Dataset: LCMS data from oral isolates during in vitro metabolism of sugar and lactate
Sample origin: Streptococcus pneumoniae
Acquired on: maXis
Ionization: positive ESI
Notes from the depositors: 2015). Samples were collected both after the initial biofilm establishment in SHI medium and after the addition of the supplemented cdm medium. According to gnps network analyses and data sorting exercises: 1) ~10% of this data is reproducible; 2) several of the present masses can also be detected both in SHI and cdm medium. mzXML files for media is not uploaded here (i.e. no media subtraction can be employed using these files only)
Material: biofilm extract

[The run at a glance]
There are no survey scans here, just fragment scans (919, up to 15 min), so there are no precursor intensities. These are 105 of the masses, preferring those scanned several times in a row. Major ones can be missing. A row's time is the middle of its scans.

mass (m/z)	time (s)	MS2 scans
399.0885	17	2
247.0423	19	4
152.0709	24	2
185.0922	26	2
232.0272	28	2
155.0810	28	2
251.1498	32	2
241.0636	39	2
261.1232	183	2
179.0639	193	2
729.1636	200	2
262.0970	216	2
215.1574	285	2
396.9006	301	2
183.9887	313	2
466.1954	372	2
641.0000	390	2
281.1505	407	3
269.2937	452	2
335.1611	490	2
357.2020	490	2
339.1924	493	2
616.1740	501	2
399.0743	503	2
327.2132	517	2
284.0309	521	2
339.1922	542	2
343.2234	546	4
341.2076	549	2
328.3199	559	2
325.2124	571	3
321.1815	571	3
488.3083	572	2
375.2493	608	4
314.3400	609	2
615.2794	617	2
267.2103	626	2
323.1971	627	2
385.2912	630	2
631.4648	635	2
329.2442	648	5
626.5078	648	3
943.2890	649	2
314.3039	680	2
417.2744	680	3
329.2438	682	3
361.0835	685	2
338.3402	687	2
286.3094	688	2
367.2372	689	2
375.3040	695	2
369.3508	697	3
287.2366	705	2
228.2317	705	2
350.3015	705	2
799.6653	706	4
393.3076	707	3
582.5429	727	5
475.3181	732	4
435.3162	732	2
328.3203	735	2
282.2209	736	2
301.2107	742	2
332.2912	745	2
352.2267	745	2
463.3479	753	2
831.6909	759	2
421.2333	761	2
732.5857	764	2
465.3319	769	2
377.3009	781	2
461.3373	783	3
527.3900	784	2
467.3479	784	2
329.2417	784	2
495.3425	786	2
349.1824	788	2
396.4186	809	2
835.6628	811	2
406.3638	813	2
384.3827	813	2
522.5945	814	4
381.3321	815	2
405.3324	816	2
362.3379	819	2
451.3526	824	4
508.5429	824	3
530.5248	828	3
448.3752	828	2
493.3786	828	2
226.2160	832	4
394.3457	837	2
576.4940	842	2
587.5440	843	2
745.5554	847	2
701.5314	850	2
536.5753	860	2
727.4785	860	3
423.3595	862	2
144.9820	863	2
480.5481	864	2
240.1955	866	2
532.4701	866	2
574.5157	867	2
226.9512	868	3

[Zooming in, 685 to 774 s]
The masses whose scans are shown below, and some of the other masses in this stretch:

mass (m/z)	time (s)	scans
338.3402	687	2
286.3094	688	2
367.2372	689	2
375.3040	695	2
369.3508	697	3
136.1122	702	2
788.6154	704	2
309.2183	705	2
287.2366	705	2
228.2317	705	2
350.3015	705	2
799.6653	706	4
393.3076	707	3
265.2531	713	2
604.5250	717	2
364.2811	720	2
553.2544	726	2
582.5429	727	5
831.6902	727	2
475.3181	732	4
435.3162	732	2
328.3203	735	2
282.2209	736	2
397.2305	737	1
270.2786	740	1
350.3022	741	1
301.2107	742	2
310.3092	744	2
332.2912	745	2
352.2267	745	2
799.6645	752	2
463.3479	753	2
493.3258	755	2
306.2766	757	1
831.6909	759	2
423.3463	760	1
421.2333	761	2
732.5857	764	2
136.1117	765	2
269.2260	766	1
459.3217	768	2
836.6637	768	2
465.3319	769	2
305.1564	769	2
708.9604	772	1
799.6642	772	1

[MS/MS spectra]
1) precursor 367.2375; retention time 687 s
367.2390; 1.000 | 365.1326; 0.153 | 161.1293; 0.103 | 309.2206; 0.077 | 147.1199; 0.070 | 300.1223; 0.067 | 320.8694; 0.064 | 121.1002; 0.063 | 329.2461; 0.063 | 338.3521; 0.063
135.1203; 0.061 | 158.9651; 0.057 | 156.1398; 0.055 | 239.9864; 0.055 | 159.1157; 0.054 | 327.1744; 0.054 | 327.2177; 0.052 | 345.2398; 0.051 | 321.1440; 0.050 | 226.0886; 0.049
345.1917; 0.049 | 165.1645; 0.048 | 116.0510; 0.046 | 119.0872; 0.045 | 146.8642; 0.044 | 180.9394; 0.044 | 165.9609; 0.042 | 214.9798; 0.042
Fragments with one fitting formula: 165.1645 C12H21+, 156.1398 C9H18NO+. No formula scored well. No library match.

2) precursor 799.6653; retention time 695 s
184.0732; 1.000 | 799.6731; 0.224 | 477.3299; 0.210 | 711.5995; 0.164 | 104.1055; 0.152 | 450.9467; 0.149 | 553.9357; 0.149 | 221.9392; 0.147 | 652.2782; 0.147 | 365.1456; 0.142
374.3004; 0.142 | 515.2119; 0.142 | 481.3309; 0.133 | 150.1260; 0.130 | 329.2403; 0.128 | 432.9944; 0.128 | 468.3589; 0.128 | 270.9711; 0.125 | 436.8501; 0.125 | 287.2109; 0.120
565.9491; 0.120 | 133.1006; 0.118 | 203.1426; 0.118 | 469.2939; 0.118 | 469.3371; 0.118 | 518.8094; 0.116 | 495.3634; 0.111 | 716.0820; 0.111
Ion formula probably C46H92N2O6P+. A better scan would help confirm this.

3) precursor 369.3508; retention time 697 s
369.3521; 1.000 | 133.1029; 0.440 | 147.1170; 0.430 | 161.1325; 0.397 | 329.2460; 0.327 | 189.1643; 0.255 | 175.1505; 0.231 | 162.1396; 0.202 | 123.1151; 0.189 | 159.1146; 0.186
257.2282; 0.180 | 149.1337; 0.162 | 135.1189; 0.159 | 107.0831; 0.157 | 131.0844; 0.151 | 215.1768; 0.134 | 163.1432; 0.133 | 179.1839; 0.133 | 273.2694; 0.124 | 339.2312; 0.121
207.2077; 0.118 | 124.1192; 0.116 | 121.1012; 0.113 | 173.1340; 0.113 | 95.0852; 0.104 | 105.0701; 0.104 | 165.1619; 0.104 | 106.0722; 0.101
Ion C27H45+, likely [M+H-2H2O]+ of C27H48O2; structure open.

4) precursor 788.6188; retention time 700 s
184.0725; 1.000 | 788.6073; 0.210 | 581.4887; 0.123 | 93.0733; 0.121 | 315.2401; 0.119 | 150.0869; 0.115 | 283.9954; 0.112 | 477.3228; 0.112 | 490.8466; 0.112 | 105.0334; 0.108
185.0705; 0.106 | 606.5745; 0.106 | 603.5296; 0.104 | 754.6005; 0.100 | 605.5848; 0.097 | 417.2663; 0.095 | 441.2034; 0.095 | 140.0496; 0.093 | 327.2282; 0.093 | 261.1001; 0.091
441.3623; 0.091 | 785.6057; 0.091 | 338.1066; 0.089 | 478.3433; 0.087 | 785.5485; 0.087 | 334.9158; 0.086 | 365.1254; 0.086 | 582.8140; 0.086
Fragment formulas: 605.5848 C40H77O3+, 603.5296 C39H71O4+, 581.4887 C32H70O6P+, 184.0725 C5H15NO4P+, 140.0496 C10H6N+, 105.0334 C7H5O+. [M+H]+ of PC 36:1, C44H86NO8P (rule-based lipid annotation). Sum composition; the individual chains are not resolved.

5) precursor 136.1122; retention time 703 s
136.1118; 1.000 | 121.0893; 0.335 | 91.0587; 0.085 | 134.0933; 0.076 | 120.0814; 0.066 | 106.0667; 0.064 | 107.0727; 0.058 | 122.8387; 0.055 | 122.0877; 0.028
Composition C9H14N+; not identified further. Class: Pyridines and derivatives. A better scan would help confirm this.

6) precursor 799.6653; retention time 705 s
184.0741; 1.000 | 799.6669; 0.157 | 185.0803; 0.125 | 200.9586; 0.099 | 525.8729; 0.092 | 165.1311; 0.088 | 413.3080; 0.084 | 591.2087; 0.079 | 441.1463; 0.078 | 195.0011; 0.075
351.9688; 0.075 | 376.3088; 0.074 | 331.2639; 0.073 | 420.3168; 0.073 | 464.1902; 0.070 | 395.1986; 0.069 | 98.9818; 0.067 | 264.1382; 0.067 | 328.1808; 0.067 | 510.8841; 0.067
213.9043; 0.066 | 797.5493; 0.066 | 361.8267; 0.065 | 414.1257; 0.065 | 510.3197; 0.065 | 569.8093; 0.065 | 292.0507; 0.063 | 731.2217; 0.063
A weak lead: SM 41:2;O2, C46H91N2O6P, [M+H]+.

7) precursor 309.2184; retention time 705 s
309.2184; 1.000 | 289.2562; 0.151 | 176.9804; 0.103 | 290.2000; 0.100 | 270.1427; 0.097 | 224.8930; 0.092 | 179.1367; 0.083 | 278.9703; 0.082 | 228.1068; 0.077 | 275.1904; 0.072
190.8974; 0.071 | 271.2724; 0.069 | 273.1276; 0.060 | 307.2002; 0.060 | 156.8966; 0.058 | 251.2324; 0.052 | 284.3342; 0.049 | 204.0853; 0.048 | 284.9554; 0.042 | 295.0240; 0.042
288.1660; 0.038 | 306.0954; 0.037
Composition C20H30NaO+; not identified further. This ion alone may not settle the call.

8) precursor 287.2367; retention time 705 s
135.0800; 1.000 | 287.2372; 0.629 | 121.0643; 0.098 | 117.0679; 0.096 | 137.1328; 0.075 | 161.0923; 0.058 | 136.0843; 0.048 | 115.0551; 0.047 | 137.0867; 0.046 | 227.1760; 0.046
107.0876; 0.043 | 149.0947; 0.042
Peaks explained: 137.1328 C10H17+, 135.0800 C9H11O+, 121.0643 C8H9O+, 117.0679 C9H9+. Ion C20H31O+, likely [M+H]+ of C20H30O; structure open.

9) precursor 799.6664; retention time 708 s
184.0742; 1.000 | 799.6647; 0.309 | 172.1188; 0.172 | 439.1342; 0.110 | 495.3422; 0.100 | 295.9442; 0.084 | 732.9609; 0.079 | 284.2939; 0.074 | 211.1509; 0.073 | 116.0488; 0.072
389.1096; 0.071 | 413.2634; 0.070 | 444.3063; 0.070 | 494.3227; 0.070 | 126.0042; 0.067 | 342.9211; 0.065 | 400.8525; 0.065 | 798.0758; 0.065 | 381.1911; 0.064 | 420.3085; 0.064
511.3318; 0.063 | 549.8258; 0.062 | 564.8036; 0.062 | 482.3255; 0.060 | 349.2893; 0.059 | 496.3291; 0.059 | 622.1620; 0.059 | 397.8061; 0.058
A weak lead: SM 41:2;O2, C46H91N2O6P, [M+H]+.

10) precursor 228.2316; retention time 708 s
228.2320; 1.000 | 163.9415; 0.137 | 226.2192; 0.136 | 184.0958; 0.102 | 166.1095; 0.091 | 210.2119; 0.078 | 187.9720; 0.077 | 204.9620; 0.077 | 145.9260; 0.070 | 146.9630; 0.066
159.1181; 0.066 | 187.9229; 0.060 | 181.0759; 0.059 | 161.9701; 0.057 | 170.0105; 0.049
Ion formula probably C14H30NO+. A better scan would help confirm this.

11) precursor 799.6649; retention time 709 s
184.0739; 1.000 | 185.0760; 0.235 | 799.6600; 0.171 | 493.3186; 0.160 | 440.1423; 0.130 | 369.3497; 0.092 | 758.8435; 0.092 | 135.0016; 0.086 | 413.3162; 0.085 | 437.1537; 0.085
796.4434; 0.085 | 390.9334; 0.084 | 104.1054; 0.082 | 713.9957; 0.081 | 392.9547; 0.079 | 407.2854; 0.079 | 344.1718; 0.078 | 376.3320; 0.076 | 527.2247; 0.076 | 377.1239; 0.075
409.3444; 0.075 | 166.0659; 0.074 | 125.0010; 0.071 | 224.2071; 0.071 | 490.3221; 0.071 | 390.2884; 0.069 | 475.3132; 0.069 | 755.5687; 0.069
A weak lead: SM 41:2;O2, C46H91N2O6P, [M+H]+.

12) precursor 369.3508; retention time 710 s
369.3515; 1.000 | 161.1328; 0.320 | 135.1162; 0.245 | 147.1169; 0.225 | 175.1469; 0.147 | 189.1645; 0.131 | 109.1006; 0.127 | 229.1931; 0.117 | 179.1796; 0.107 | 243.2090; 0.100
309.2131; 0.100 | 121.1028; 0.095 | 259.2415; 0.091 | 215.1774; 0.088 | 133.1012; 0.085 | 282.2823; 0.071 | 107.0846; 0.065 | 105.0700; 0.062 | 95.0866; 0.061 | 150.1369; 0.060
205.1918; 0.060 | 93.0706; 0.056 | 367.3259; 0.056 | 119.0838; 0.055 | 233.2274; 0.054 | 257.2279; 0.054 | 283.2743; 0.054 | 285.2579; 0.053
Ion formula probably C27H45+. Class: Steroids and steroid derivatives.

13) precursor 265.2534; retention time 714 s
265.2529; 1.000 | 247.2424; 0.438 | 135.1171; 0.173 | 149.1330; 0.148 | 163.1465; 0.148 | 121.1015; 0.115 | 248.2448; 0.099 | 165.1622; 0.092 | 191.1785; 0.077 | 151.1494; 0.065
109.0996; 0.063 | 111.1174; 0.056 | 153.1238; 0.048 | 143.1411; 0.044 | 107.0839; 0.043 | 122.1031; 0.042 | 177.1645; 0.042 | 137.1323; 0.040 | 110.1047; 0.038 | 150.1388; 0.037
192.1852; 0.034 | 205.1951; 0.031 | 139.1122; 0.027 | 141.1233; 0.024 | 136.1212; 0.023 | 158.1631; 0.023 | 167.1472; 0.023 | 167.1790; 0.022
Assigned ions: 247.2424 C18H31+, 163.1465 C12H19+, 149.1330 C11H17+, 135.1171 C10H15+. Composition C18H33O+; not identified further. Class: Fatty Acyls.

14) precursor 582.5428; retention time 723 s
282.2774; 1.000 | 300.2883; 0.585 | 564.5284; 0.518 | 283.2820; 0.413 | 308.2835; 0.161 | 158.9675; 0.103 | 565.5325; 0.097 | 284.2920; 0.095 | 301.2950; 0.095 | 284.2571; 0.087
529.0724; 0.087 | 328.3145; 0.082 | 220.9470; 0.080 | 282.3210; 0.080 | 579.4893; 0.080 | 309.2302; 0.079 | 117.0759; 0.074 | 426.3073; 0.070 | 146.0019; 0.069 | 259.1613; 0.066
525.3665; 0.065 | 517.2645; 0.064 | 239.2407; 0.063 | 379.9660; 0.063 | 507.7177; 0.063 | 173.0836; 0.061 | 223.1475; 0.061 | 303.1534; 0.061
Precursor loses H2O to 564.5284. Ion formula probably C36H72NO4+. Class: Sphingolipids.

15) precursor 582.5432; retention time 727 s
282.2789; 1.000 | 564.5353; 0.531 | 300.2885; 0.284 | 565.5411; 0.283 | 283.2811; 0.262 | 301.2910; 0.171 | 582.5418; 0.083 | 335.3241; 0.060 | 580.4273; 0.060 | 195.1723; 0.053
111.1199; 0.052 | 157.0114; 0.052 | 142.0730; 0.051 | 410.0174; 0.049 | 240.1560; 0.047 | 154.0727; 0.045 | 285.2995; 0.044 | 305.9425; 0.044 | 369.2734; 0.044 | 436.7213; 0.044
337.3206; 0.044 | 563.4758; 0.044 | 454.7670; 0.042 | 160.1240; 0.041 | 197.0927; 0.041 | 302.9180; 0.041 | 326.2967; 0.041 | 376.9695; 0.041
Peaks explained: 564.5353 C36H70NO3+, 301.2910 C22H37+, 300.2885 C18H38NO2+, 282.2789 C18H36NO+, 195.1723 C13H23O+. Ion C36H72NO4+, likely [M+H]+ of C36H71NO4; structure open.

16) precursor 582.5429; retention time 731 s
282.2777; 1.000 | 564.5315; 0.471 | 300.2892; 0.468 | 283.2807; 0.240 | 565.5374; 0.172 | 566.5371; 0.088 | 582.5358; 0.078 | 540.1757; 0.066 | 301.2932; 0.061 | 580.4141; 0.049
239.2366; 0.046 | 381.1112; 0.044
Ion C36H72NO4+, likely [M+H]+ of C36H71NO4; structure open.

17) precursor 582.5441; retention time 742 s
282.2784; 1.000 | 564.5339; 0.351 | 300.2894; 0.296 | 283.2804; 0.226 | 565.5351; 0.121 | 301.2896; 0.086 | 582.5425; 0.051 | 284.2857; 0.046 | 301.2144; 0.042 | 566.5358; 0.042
Ion C36H72NO4+, likely [M+H]+ of C36H71NO4; structure open.

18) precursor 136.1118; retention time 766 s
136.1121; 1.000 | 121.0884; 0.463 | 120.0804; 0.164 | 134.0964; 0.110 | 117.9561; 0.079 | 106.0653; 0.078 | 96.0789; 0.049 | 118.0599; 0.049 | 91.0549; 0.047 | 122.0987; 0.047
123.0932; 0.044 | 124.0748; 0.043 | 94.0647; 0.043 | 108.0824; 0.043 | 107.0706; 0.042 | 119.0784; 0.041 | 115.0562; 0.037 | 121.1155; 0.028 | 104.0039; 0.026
Fragments: 120.0804 C8H10N+, 106.0653 C7H8N+, 96.0789 C6H10N+. Composition C9H14N+; not identified further. Class: Pyridines and derivatives.

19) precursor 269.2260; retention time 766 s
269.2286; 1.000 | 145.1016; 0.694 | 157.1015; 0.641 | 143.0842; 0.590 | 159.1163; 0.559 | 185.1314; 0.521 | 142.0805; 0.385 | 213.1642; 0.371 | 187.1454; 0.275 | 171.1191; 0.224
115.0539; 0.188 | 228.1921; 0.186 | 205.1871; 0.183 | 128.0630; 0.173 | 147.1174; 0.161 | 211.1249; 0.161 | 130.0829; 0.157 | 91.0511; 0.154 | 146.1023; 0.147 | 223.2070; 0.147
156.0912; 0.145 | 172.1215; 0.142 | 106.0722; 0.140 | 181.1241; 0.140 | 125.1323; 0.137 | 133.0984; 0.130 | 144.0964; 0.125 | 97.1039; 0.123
Fragments: 213.1642 C16H21+, 185.1314 C14H17+, 159.1163 C12H15+, 157.1015 C12H13+, 145.1016 C11H13+, 143.0842 C11H11+. Composition C20H29+; not identified further.

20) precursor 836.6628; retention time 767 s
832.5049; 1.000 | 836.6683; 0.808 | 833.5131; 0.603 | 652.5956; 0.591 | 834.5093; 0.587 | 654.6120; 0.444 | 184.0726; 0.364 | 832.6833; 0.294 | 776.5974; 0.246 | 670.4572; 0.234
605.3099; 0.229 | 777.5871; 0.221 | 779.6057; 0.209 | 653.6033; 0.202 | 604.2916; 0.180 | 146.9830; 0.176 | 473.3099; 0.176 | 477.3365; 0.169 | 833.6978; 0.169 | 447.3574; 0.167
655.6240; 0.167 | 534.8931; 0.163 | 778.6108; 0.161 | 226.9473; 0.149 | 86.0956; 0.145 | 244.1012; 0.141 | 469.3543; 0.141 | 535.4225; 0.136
Precursor loses C3H9N to 777.5871. Fragments with one fitting formula: 86.0956 C5H12N+. No formula scored well. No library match.

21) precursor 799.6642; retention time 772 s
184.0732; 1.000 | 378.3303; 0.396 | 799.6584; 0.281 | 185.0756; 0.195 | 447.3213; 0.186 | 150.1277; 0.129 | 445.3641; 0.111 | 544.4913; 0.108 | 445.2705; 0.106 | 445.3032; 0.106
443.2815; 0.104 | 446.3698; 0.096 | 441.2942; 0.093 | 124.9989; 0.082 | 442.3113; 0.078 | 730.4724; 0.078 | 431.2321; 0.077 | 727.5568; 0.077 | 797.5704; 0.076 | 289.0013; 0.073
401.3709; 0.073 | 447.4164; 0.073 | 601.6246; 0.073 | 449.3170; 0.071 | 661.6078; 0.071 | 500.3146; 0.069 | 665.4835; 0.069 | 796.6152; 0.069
Ion formula probably C46H92N2O6P+. A better scan would help confirm this.

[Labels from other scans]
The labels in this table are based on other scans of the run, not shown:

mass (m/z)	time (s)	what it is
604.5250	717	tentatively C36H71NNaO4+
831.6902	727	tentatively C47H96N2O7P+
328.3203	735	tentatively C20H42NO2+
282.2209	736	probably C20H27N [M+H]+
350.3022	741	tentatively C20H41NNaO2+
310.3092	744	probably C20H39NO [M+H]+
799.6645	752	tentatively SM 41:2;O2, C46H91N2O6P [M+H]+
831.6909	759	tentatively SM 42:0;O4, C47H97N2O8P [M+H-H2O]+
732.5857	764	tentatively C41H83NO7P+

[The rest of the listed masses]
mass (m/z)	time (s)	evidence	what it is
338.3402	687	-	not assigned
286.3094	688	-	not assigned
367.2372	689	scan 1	not assigned
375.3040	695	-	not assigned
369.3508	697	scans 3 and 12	probably C27H48O2 [M+H-2H2O]+
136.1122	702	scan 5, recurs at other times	probably C9H14N+ (perhaps background, or a peak's tail)
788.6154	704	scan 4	PC 36:1, C44H86NO8P [M+H]+
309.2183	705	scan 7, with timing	probably [M+Na]+ of the molecule that gives 287.2366 (C20H30O)
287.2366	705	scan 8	probably C20H30O [M+H]+
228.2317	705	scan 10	tentatively C14H30NO+
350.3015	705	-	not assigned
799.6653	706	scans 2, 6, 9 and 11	tentatively SM 41:2;O2, C46H91N2O6P [M+H]+
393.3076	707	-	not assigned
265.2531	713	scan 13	C18H33O+
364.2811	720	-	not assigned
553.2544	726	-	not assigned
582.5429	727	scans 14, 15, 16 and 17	probably C36H71NO4 [M+H]+
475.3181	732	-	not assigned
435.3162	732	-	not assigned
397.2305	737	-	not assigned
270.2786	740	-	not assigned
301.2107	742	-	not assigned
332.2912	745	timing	probably [M+Na]+ of the molecule that gives 310.3092 (C20H39NO)
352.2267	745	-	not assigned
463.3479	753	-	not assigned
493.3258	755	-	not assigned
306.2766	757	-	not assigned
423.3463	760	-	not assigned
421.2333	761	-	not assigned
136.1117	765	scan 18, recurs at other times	C9H14N+ (perhaps background, or a peak's tail)
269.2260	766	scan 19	C20H29+
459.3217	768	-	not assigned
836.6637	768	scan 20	not assigned
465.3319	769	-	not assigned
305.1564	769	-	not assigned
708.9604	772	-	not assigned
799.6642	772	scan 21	tentatively C46H92N2O6P+

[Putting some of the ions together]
- At 705 s, 2 masses probably come from one molecule, C20H30O: 287.2366 [M+H]+ and 309.2183 [M+Na]+.
- At 744 s, 2 masses probably come from one molecule, C20H39NO: 310.3092 [M+H]+ and 332.2912 [M+Na]+.